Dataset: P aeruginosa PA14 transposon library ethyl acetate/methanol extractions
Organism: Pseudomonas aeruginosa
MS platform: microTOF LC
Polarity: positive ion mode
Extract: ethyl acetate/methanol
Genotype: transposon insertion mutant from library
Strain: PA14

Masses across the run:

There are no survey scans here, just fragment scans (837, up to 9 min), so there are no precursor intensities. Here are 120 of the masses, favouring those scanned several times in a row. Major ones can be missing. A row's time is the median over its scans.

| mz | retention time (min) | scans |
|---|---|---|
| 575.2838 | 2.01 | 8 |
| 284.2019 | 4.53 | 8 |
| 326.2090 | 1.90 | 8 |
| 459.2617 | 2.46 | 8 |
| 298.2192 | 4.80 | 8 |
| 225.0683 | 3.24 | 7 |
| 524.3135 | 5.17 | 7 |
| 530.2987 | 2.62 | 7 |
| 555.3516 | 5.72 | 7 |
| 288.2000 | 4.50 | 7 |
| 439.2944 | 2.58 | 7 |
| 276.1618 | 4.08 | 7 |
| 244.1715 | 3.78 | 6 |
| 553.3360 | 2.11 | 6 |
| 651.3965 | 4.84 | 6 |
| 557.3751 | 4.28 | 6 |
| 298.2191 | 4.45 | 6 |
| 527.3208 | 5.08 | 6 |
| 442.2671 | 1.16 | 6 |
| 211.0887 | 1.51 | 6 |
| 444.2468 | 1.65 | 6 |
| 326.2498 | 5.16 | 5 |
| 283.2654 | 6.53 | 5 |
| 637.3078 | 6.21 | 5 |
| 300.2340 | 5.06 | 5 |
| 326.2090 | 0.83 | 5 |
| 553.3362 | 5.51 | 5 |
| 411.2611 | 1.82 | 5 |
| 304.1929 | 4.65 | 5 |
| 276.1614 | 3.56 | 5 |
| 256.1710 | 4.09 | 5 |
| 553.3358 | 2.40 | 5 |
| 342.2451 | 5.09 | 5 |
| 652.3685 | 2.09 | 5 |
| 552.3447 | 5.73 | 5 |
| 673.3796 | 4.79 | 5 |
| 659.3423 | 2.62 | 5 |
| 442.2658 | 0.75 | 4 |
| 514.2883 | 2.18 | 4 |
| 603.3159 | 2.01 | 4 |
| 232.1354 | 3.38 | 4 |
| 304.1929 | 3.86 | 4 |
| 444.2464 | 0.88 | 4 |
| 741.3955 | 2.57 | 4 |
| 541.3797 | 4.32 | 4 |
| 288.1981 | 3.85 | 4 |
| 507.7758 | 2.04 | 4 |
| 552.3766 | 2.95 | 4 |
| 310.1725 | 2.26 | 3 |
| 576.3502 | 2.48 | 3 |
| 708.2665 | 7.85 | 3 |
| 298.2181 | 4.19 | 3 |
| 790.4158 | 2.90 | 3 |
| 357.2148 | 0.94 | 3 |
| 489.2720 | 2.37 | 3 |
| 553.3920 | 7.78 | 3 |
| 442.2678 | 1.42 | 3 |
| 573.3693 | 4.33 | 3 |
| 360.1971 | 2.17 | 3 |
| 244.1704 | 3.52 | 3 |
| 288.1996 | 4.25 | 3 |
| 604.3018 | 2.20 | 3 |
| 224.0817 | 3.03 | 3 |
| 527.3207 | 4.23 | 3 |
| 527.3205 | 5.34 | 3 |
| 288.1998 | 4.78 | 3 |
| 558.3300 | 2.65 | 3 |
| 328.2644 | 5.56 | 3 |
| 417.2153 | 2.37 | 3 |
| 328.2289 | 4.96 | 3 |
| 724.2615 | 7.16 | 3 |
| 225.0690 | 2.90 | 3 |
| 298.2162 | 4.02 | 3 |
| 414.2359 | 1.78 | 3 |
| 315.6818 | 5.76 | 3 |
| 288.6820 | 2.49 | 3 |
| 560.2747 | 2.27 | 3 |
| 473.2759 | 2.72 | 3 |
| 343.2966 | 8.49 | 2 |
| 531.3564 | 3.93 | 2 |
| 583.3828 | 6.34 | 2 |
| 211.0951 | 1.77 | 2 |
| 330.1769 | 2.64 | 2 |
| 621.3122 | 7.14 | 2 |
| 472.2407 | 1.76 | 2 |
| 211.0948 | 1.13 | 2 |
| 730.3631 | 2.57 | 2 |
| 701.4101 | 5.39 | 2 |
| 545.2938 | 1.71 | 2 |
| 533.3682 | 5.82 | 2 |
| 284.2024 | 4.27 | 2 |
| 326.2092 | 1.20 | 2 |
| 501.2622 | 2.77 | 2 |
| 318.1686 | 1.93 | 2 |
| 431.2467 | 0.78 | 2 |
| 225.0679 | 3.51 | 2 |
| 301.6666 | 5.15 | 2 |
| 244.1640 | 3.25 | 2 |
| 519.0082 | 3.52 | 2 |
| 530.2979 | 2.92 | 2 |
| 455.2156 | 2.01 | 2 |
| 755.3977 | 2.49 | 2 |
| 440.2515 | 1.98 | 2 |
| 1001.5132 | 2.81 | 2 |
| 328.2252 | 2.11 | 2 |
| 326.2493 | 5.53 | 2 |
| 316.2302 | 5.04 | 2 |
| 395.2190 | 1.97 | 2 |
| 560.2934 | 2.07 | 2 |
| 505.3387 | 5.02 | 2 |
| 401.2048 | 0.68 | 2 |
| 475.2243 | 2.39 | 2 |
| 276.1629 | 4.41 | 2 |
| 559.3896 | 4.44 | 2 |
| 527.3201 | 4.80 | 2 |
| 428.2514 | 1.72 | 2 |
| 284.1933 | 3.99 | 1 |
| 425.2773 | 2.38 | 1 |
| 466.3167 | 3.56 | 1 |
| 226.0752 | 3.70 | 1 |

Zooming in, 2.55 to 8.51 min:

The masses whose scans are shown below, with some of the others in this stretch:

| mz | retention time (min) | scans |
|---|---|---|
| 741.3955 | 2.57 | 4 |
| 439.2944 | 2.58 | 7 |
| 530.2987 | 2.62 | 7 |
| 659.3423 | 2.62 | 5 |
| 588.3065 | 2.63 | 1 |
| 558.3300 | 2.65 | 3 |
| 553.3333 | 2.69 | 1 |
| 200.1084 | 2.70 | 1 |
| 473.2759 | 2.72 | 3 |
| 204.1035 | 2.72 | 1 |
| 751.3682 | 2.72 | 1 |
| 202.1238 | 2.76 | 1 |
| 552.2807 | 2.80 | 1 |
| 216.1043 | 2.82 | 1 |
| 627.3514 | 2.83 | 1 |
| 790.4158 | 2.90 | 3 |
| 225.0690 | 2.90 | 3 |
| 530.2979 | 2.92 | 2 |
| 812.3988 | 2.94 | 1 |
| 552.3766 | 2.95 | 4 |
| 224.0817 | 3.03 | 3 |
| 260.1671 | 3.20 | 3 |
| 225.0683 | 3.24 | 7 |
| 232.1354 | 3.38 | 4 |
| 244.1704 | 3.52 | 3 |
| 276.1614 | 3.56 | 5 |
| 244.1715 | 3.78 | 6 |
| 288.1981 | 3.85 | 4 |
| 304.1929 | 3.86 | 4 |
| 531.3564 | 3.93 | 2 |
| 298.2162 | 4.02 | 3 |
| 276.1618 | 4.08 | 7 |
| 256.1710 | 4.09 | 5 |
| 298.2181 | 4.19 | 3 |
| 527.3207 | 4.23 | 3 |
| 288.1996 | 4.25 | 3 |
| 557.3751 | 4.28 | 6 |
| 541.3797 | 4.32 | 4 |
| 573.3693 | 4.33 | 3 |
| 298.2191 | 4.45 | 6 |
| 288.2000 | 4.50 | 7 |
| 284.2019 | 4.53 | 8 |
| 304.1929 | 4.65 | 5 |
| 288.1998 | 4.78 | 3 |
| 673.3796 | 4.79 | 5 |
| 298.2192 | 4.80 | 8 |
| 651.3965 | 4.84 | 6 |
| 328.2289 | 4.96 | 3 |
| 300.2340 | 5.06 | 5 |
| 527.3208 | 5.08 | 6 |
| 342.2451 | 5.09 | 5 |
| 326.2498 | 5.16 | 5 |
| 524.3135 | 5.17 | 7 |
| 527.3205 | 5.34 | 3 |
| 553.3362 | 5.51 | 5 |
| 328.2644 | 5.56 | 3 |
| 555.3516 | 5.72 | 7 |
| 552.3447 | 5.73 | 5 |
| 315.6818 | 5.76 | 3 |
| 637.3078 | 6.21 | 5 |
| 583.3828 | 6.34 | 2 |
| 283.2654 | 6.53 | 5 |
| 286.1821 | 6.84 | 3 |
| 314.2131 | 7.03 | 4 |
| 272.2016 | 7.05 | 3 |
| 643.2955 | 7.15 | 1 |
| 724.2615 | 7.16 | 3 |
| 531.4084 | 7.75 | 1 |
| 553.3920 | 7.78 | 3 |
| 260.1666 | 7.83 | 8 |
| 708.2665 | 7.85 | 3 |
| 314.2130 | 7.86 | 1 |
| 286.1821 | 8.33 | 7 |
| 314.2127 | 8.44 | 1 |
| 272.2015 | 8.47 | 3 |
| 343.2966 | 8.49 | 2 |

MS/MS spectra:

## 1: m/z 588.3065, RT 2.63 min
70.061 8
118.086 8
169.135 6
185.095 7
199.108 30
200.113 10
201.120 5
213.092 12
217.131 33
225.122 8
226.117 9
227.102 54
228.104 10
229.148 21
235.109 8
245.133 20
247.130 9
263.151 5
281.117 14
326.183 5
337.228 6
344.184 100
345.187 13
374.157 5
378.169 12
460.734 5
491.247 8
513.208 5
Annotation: Likely formula C29H41N5O8 ([M+H]+, ion C29H42N5O8+). A better scan would help confirm this.
Fragment ions:
  m/z 491.247 C24H35N4O7+
  m/z 337.228 C22H29N2O+
  m/z 281.117 C18H17O3+
  m/z 247.130 C10H19N2O5+
  m/z 245.133 C19H17+
  m/z 227.102 C10H15N2O4+
  m/z 226.117 C10H16N3O3+
  m/z 213.092 C14H13O2+
  m/z 199.108 C9H15N2O3+
  m/z 185.095 C13H13O+
  m/z 169.135 C9H17N2O+
  m/z 118.086 C5H12NO2+

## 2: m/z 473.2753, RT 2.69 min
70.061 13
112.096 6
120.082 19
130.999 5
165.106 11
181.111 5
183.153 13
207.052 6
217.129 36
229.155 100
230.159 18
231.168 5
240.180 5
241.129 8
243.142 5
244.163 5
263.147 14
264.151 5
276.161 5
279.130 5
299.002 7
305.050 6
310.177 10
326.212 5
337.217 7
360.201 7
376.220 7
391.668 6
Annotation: Likely formula C25H36N4O5 ([M+H]+, ion C25H37N4O5+). A better scan would help confirm this.
Structure candidates for C25H36N4O5 [M+H]+, most likely first:
  CCC(C)C(NC(=O)C1CCCN1C(=O)C(Cc1ccccc1)NC(=O)C1CCCN1)C(=O)O (in silico) (0.17)
  CC(C)CC(NC(=O)C1CCCN1C(=O)C(Cc1ccccc1)NC(=O)C1CCCN1)C(=O)O (in silico) (0.03)
  none of these (0.80)
Fragment ions:
  m/z 376.220 C20H30N3O4+
  m/z 337.217 C23H29O2+
  m/z 326.212 C21H28NO2+
  m/z 276.161 C16H22NO3+
  m/z 244.163 C11H22N3O3+
  m/z 243.142 C10H19N4O3+
  m/z 241.129 C10H17N4O3+
  m/z 231.168 C11H23N2O3+
  m/z 229.155 C11H21N2O3+
  m/z 217.129 C8H17N4O3+
  m/z 207.052 C8H7N4O3+
  m/z 130.999 C4H3O5+
  m/z 120.082 C8H10N+

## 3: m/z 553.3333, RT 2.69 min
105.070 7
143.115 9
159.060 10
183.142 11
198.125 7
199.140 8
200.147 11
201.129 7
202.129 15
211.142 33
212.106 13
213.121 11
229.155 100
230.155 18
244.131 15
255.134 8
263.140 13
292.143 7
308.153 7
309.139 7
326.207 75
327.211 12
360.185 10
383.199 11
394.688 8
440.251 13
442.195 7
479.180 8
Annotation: [M+H]+ of C26H44N6O7; a weak lead is CCC(C)C(NC(=O)C(N)CC(N)=O)C(=O)N1CCCC1C(=O)N1CCCC1C(=O)NC(CC(C)C)C(=O)O or something close to it. Likely class: Polypeptides. A better scan would help confirm this.
Structure candidates for C26H44N6O7 [M+H]+, most likely first:
  CCC(C)C(NC(=O)C(N)CC(N)=O)C(=O)N1CCCC1C(=O)N1CCCC1C(=O)NC(CC(C)C)C(=O)O (0.28)
  CCC(C)C(NC(=O)C1CCCN1C(=O)C1CCCN1C(=O)C(NC(=O)C(N)CC(N)=O)C(C)CC)C(=O)O (in silico) (0.08)
  none of these (0.64)
Fragment ions:
  m/z 383.199 C16H27N6O5+
  m/z 360.185 C14H26N5O6+
  m/z 326.207 C16H28N3O4+
  m/z 309.139 C10H21N4O7+
  m/z 308.153 C10H22N5O6+
  m/z 263.140 C14H19N2O3+
  m/z 230.155 C15H20NO+
  m/z 229.155 C11H21N2O3+
  m/z 202.129 C7H16N5O2+
  m/z 201.129 C14H17O+
  m/z 105.070 C8H9+

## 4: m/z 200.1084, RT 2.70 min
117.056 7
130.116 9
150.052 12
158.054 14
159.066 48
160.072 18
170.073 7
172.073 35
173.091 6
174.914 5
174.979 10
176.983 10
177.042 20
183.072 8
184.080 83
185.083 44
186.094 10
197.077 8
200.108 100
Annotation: Reads as calcium adduct ion (CaC9H20O2+).

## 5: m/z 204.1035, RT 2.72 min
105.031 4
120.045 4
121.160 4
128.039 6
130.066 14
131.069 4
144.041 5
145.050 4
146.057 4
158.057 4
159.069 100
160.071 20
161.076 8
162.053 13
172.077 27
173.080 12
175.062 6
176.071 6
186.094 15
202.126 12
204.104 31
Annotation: [M+H]+ of C12H13NO2; best candidate, uncertain: 1-hydroxy-2-propylquinolin-4-one, CCCc1cc(=O)c2ccccc2n1O. Likely class: Quinolines and derivatives.
Structure candidates for C12H13NO2 [M+H]+, most likely first:
  1-hydroxy-2-propylquinolin-4-one, CCCc1cc(=O)c2ccccc2n1O (0.51)
  none of these (0.49)
Fragment ions:
  m/z 204.104 C12H14NO2+ precursor
  m/z 176.071 C10H10NO2+
  m/z 172.077 C11H10NO+
  m/z 130.066 C9H8N+

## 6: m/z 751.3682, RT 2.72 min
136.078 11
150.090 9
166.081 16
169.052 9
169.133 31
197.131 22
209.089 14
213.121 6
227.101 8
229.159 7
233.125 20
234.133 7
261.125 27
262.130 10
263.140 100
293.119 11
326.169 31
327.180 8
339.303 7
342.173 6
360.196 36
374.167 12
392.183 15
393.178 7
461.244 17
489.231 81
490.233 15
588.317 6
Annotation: Ion formula probably C38H51N6O10+. A better scan would help confirm this.
Structure candidates for C38H50N6O10 [M+H]+, most likely first:
  CC(C)C(NC(=O)C1CCCN1C(=O)C(N)Cc1ccc(O)cc1)C(=O)NC(CCC(=O)O)C(=O)N1CCCC1C(=O)NC(Cc1ccccc1)C(=O)O (0.49)
  none of these (0.51)
Fragment ions:
  m/z 233.125 C8H17N4O4+
  m/z 229.159 C16H21O+
  m/z 169.133 C9H17N2O+
  m/z 169.052 C9H5N4+
  m/z 166.081 C4H12N3O4+
  m/z 150.090 C9H12NO+

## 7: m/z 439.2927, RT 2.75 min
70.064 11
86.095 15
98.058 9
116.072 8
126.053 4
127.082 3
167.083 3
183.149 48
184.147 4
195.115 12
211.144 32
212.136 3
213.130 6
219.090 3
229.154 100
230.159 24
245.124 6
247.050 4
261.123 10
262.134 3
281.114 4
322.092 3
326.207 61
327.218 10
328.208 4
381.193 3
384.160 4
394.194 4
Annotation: Ion formula probably C22H39N4O5+. A better scan would help confirm this.
Fragment ions:
  m/z 326.207 C16H28N3O4+
  m/z 245.124 C9H17N4O4+
  m/z 229.154 C11H21N2O3+
  m/z 211.144 C11H19N2O2+
  m/z 183.149 C10H19N2O+
  m/z 116.072 C5H10NO2+
  m/z 86.095 C5H12N+
  m/z 70.064 C4H8N+

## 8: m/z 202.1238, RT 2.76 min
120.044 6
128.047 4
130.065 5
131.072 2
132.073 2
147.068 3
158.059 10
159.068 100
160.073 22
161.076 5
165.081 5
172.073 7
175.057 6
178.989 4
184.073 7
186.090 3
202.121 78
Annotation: Likely 2-butyl-1H-quinolin-4-one, CCCCc1cc(=O)c2ccccc2[nH]1 (C13H15NO, [M+H]+).
Structure candidates for C13H15NO [M+H]+, most likely first:
  2-butyl-1H-quinolin-4-one, CCCCc1cc(=O)c2ccccc2[nH]1 (0.74)
  2-(2-methylpropyl)-1H-quinolin-4-one, CC(C)Cc1cc(=O)c2ccccc2[nH]1 (0.03)
  none of these (0.23)
Fragment ions:
  m/z 202.121 C13H16NO+ precursor
  m/z 158.059 C10H8NO+
  m/z 130.065 C9H8N+
  m/z 120.044 C7H6NO+

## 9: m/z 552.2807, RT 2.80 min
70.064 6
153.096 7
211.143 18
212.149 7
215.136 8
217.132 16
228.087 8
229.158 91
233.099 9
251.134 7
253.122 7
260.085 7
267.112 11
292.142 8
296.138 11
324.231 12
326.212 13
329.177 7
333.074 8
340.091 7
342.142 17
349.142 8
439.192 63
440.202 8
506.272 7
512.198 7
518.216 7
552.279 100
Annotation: [M+Na]+ of C27H39N5O6; a weak lead is CCC(C)C(NC(=O)C1CCCN1C(=O)CNC(=O)C1CCCN1C(=O)C(N)Cc1ccccc1)C(=O)O or something close to it. Another ion of the same compound would help confirm this.
Fragment ions:
  m/z 552.279 C27H39N5NaO6+ precursor
  m/z 506.272 C26H37N5NaO4+
  m/z 439.192 C21H28N4NaO5+
  m/z 333.074 C18H14NaO5+
  m/z 215.136 C8H20N2NaO3+
  m/z 70.064 C4H8N+

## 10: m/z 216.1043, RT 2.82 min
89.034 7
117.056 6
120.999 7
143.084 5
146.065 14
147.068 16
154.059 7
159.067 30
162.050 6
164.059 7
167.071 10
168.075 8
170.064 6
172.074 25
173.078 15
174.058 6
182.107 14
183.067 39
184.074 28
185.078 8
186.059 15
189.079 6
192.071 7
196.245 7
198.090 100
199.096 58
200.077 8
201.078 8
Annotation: Ion formula probably C13H14NO2+. A better scan would help confirm this.
Fragment ions:
  m/z 198.090 C13H12NO+
  m/z 172.074 C11H10NO+
  m/z 143.084 C11H11+

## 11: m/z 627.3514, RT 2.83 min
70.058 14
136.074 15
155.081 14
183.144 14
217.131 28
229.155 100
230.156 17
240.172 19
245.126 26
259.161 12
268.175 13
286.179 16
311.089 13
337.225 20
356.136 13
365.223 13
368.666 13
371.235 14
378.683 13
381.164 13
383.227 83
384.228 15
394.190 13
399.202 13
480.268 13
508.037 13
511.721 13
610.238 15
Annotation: [M+H]+ of C32H46N6O7; a weak lead is Isoleucine, L-prolyl-phenylalanyl-prolylglycyl-prolyl-, CCC(C)C(NC(=O)C1CCCN1C(=O)CNC(=O)C1CCCN1C(=O)C(Cc1ccccc1)NC(=O)C1CCCN1)C(=O)O or something close to it.
Fragment ions:
  m/z 365.223 C23H29N2O2+
  m/z 356.136 C17H18N5O4+
  m/z 229.155 C11H21N2O3+
  m/z 217.131 C8H17N4O3+
  m/z 155.081 C7H11N2O2+

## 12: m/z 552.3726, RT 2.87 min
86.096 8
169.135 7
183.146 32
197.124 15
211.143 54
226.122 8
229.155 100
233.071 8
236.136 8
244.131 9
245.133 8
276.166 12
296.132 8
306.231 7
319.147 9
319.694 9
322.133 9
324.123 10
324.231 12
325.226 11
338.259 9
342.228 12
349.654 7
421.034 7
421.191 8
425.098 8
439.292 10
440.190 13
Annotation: Ion formula probably C28H50N5O6+.
Structure candidates for C28H49N5O6 [M+H]+, most likely first:
  CCC(C)C(N)C(=O)N1CCCC1C(=O)NC(C(=O)N1CCCC1C(=O)NC(C(=O)O)C(C)CC)C(C)CC (in silico) (0.13)
  none of these (0.87)
Fragment ions:
  m/z 342.228 C18H32NO5+
  m/z 338.259 C17H32N5O2+
  m/z 325.226 C16H29N4O3+
  m/z 324.231 C17H30N3O3+
  m/z 324.123 C14H18N3O6+
  m/z 276.166 C10H22N5O4+
  m/z 245.133 C19H17+
  m/z 236.136 C7H18N5O4+
  m/z 233.071 C15H9N2O+
  m/z 229.155 C11H21N2O3+
  m/z 226.122 C15H16NO+
  m/z 211.143 C11H19N2O2+
  m/z 197.124 C5H17N4O4+
  m/z 169.135 C9H17N2O+
  m/z 86.096 C5H12N+

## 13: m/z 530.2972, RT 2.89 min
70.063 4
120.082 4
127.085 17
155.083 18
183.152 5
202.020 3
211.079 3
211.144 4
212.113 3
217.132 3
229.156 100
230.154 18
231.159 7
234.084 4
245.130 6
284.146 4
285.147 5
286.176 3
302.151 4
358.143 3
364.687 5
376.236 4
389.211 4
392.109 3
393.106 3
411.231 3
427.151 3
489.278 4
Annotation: [M+H]+ of C27H39N5O6; a weak lead is CCC(C)C(NC(=O)C1CCCN1C(=O)CNC(=O)C1CCCN1C(=O)C(N)Cc1ccccc1)C(=O)O or something close to it. A better scan would help confirm this.
Structure candidates for C27H39N5O6 [M+H]+, most likely first:
  CCC(C)C(NC(=O)C1CCCN1C(=O)CNC(=O)C1CCCN1C(=O)C(N)Cc1ccccc1)C(=O)O (0.29)
  CC(C)CC(NC(=O)C1CCCN1C(=O)CNC(=O)C1CCCN1C(=O)C(N)Cc1ccccc1)C(=O)O (in silico) (0.07)
  CCC(C)C(NC(=O)C1CCCN1C(=O)C(Cc1ccccc1)NC(=O)C1CCCN1C(=O)CN)C(=O)O (0.03)
  none of these (0.61)
Fragment ions:
  m/z 302.151 C16H20N3O3+
  m/z 230.154 C15H20NO+
  m/z 155.083 C7H11N2O2+
  m/z 70.063 C4H8N+

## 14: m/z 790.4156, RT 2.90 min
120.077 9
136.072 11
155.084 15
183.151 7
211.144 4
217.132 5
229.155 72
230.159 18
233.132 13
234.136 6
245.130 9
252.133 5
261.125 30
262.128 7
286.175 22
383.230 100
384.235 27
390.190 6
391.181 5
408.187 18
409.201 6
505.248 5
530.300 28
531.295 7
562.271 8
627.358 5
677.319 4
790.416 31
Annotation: [M+H]+ of C41H55N7O9; a weak lead is CCC(C)C(NC(=O)C1CCCN1C(=O)CNC(=O)C1CCCN1C(=O)C(Cc1ccccc1)NC(=O)C1CCCN1C(=O)C(N)Cc1ccc(O)cc1)C(=O)O or something close to it.
Fragment ions:
  m/z 790.416 C41H56N7O9+ precursor
  m/z 677.319 C36H45N4O9+
  m/z 233.132 C18H17+
  m/z 229.155 C11H21N2O3+
  m/z 211.144 C11H19N2O2+
  m/z 183.151 C10H19N2O+
  m/z 155.084 C12H11+
  m/z 136.072 C3H10N3O3+
  m/z 120.077 C3H10N3O2+

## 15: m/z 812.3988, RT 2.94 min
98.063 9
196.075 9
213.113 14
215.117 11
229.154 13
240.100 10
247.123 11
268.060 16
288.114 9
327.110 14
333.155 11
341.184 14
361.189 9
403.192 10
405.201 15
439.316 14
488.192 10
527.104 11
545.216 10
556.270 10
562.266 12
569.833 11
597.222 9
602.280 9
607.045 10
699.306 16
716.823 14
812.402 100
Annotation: Elutes with scan 14, and the two masses fit one molecule, C41H55N7O9, as [M+H]+ there and [M+Na]+ here. [M+Na]+ of C41H55N7O9; a weak lead is CCC(C)C(NC(=O)C1CCCN1C(=O)CNC(=O)C1CCCN1C(=O)C(Cc1ccccc1)NC(=O)C1CCCN1C(=O)C(N)Cc1ccc(O)cc1)C(=O)O or something close to it. Another ion of the same compound would help confirm this.
Fragment ions:
  m/z 812.402 C41H55N7NaO9+ precursor
  m/z 527.104 C26H20N2NaO9+

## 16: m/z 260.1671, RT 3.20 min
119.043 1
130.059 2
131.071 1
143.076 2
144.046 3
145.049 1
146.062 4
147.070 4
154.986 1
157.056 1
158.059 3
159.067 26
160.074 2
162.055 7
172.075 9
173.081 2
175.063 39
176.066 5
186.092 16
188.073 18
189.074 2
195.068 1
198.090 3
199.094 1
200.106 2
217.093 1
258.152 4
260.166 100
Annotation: Reads as calcium adduct ion (CaC15H26N+).

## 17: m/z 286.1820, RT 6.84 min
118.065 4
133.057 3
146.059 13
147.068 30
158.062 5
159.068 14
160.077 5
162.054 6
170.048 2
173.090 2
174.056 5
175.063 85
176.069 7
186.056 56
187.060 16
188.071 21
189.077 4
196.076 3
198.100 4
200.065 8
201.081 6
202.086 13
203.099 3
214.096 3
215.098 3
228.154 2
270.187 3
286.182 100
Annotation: Reads as calcium adduct ion (CaC15H29NNa+).

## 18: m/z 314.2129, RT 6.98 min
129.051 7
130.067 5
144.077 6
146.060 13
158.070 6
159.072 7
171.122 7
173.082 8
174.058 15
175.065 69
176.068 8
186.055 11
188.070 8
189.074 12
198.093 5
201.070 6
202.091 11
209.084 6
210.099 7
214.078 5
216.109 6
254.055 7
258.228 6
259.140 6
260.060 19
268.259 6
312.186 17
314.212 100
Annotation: Ion formula probably C20H28NO2+. Much of the strong signal is not assigned to this ion.

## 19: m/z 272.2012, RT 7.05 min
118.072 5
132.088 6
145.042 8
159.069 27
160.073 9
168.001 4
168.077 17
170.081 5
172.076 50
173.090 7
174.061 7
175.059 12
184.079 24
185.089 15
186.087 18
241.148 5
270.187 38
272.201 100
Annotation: Ion formula probably C18H26NO+. A better scan would help confirm this.

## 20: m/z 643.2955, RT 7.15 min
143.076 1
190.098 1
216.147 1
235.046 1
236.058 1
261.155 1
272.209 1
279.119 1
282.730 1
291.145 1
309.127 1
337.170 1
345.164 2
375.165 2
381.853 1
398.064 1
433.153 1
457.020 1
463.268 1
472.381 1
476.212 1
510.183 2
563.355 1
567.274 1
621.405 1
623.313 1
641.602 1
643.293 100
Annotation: Likely formula C33H50O7P2 ([M+Na]+, ion C33H50NaO7P2+). Another ion of the same compound would help confirm this.

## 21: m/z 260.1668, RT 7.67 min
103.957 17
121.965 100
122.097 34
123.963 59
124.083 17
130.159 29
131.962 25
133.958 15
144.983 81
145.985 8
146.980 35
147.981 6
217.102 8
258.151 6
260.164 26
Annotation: Ion formula probably C16H22NO2+. A better scan would help confirm this. Much of the strong signal is not assigned to this ion.

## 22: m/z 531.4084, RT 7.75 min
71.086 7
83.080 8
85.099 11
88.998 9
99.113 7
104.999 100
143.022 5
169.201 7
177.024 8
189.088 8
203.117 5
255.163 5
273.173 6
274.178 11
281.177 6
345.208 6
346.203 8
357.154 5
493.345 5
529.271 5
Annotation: Likely formula C30H58O5S ([M+H]+, ion C30H59O5S+).
Fragment ions:
  m/z 345.208 C18H33O4S+
  m/z 104.999 C3H5O2S+
  m/z 71.086 C5H11+

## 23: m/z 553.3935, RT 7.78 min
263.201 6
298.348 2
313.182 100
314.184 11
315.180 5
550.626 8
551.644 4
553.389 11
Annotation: Appears at about the same time as scan 22, and together they fit one molecule, C30H58O5S, as [M+H]+ there and [M+Na]+ here. [M+Na]+ of C30H58O5S; a weak lead is CCCCCCCCCCCCOC(=O)CCSCCC(=O)OCCCCCCC(O)CCCCC or something close to it. Another ion of the same compound would help confirm this.

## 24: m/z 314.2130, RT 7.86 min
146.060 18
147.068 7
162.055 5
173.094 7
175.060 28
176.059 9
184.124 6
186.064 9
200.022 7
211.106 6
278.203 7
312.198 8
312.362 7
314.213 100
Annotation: Ion formula probably C20H28NO2+. A better scan would help confirm this.

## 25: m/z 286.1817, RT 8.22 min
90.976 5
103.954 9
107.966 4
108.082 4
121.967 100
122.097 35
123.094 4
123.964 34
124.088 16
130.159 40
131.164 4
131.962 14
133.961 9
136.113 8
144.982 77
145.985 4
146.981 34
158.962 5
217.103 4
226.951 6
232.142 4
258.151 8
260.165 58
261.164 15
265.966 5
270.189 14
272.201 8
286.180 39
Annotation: Ion formula probably C18H24NO2+. A better scan would help confirm this. Much of the strong signal is not assigned to this ion.

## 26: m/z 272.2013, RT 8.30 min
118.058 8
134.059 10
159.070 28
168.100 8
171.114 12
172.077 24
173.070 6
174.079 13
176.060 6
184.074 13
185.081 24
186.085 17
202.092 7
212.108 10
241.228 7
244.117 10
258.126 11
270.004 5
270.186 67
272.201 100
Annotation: Ion formula probably C18H26NO+.

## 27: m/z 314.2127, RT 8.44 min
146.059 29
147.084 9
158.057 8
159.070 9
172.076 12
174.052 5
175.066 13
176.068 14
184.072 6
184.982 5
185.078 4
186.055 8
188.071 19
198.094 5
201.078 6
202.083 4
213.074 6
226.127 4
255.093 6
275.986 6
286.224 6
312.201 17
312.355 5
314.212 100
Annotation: Likely formula C20H27NO2 ([M+H]+, ion C20H28NO2+).

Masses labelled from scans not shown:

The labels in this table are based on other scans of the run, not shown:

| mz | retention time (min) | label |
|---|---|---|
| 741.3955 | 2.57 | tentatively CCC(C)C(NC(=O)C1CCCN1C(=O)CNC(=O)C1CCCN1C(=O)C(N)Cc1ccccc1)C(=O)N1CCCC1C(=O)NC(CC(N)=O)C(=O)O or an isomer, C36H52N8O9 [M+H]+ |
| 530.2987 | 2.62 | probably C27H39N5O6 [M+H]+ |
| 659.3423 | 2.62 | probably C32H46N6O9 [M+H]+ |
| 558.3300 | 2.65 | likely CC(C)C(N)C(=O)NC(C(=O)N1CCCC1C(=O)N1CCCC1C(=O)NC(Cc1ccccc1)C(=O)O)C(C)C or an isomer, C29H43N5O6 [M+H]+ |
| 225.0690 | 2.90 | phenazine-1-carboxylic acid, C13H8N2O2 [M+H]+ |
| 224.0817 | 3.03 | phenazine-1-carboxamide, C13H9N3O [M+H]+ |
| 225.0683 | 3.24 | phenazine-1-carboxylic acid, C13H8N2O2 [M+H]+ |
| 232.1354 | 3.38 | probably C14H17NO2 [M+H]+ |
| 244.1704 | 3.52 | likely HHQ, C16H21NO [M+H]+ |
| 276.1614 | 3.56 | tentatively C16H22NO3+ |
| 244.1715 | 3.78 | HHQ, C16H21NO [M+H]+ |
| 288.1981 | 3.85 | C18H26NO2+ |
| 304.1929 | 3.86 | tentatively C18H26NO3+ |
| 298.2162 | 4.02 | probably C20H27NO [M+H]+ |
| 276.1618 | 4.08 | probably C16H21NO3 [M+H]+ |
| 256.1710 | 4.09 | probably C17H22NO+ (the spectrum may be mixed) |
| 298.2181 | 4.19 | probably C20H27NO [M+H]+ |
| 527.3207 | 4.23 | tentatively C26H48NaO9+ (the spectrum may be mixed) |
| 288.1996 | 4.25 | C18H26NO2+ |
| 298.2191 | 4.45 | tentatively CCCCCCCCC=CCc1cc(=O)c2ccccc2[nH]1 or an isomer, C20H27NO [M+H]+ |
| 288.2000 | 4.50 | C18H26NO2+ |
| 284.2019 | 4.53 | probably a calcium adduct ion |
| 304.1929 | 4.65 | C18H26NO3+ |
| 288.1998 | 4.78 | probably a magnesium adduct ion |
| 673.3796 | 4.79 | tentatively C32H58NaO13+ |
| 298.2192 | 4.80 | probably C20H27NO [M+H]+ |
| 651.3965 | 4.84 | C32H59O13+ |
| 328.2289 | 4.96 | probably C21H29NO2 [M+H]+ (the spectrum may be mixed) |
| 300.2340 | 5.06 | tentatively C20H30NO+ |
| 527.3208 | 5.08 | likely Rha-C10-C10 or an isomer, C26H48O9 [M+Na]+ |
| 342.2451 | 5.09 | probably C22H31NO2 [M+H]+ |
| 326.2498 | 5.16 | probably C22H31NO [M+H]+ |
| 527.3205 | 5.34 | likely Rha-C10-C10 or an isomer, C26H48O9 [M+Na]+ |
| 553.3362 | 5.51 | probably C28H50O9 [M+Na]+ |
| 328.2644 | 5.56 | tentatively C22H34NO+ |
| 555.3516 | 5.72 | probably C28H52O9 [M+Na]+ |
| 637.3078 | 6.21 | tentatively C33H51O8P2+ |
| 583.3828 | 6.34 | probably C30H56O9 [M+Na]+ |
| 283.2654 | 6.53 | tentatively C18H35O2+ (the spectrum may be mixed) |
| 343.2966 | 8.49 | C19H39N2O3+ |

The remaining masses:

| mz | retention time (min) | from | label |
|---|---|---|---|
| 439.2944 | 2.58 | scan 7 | tentatively C22H39N4O5+ |
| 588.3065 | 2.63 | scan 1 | probably C29H41N5O8 [M+H]+ |
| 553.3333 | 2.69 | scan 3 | tentatively CCC(C)C(NC(=O)C(N)CC(N)=O)C(=O)N1CCCC1C(=O)N1CCCC1C(=O)NC(CC(C)C)C(=O)O or an isomer, C26H44N6O7 [M+H]+ |
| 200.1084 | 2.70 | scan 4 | probably a calcium adduct ion |
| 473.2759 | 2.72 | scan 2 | probably C25H36N4O5 [M+H]+ |
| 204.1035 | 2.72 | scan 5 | tentatively 1-hydroxy-2-propylquinolin-4-one, C12H13NO2 [M+H]+ |
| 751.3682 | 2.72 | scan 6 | tentatively C38H51N6O10+ |
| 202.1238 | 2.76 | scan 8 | likely 2-butyl-1H-quinolin-4-one, C13H15NO [M+H]+ |
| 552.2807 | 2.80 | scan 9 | tentatively CCC(C)C(NC(=O)C1CCCN1C(=O)CNC(=O)C1CCCN1C(=O)C(N)Cc1ccccc1)C(=O)O or an isomer, C27H39N5O6 [M+Na]+ |
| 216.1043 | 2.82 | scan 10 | tentatively C13H14NO2+ |
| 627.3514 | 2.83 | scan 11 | tentatively Isoleucine, L-prolyl-phenylalanyl-prolylglycyl-prolyl- or an isomer, C32H46N6O7 [M+H]+ |
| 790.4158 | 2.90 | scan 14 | tentatively CCC(C)C(NC(=O)C1CCCN1C(=O)CNC(=O)C1CCCN1C(=O)C(Cc1ccccc1)NC(=O)C1CCCN1C(=O)C(N)Cc1ccc(O)cc1)C(=O)O or an isomer, C41H55N7O9 [M+H]+ |
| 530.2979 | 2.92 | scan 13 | tentatively CCC(C)C(NC(=O)C1CCCN1C(=O)CNC(=O)C1CCCN1C(=O)C(N)Cc1ccccc1)C(=O)O or an isomer, C27H39N5O6 [M+H]+ |
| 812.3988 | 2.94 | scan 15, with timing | probably [M+Na]+ of the molecule that gives 790.4158 (C41H55N7O9) |
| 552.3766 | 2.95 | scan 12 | tentatively C28H50N5O6+ |
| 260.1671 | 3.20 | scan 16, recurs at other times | probably a calcium adduct ion (perhaps background, or a peak's tail) |
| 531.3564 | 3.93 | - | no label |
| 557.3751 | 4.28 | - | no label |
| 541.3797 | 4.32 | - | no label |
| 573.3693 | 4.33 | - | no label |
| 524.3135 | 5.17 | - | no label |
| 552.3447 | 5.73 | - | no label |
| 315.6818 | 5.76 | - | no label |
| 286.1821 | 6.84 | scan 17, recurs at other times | probably a calcium adduct ion (perhaps background, or a peak's tail) |
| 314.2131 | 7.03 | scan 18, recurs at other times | tentatively C20H28NO2+ (the spectrum may be mixed) (perhaps background, or a peak's tail) |
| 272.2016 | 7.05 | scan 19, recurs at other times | tentatively C18H26NO+ (perhaps background, or a peak's tail) |
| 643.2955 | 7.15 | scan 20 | probably C33H50O7P2 [M+Na]+ |
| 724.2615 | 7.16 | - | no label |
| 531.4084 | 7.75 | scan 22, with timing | probably [M+H]+ of the molecule that gives 553.3920 (tentatively CCCCCCCCCCCCOC(=O)CCSCCC(=O)OCCCCCCC(O)CCCCC or an isomer), usually a lab contaminant |
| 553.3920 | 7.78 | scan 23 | tentatively CCCCCCCCCCCCOC(=O)CCSCCC(=O)OCCCCCCC(O)CCCCC or an isomer, C30H58O5S [M+Na]+, usually a lab contaminant |
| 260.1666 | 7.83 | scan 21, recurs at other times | tentatively C16H22NO2+ (the spectrum may be mixed) (perhaps background, or a peak's tail) |
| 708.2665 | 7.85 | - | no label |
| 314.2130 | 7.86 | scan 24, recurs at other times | tentatively C20H28NO2+ (perhaps background, or a peak's tail) |
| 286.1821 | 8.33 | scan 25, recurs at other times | tentatively C18H24NO2+ (the spectrum may be mixed) (perhaps background, or a peak's tail) |
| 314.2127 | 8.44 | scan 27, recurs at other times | probably C20H27NO2 [M+H]+ (perhaps background, or a peak's tail) |
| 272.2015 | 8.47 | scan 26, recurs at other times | tentatively C18H26NO+ (perhaps background, or a peak's tail) |

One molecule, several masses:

- At 2.90 min, 2 masses probably come from one molecule, tentatively CCC(C)C(NC(=O)C1CCCN1C(=O)CNC(=O)C1CCCN1C(=O)C(Cc1ccccc1)NC(=O)C1CCCN1C(=O)C(N)Cc1ccc(O)cc1)C(=O)O or an isomer (C41H55N7O9): 790.4158 [M+H]+ and 812.3988 [M+Na]+.
- At 7.78 min, 2 masses probably come from one molecule, tentatively CCCCCCCCCCCCOC(=O)CCSCCC(=O)OCCCCCCC(O)CCCCC or an isomer (C30H58O5S), usually a lab contaminant: 553.3920 [M+Na]+ and 531.4084 [M+H]+.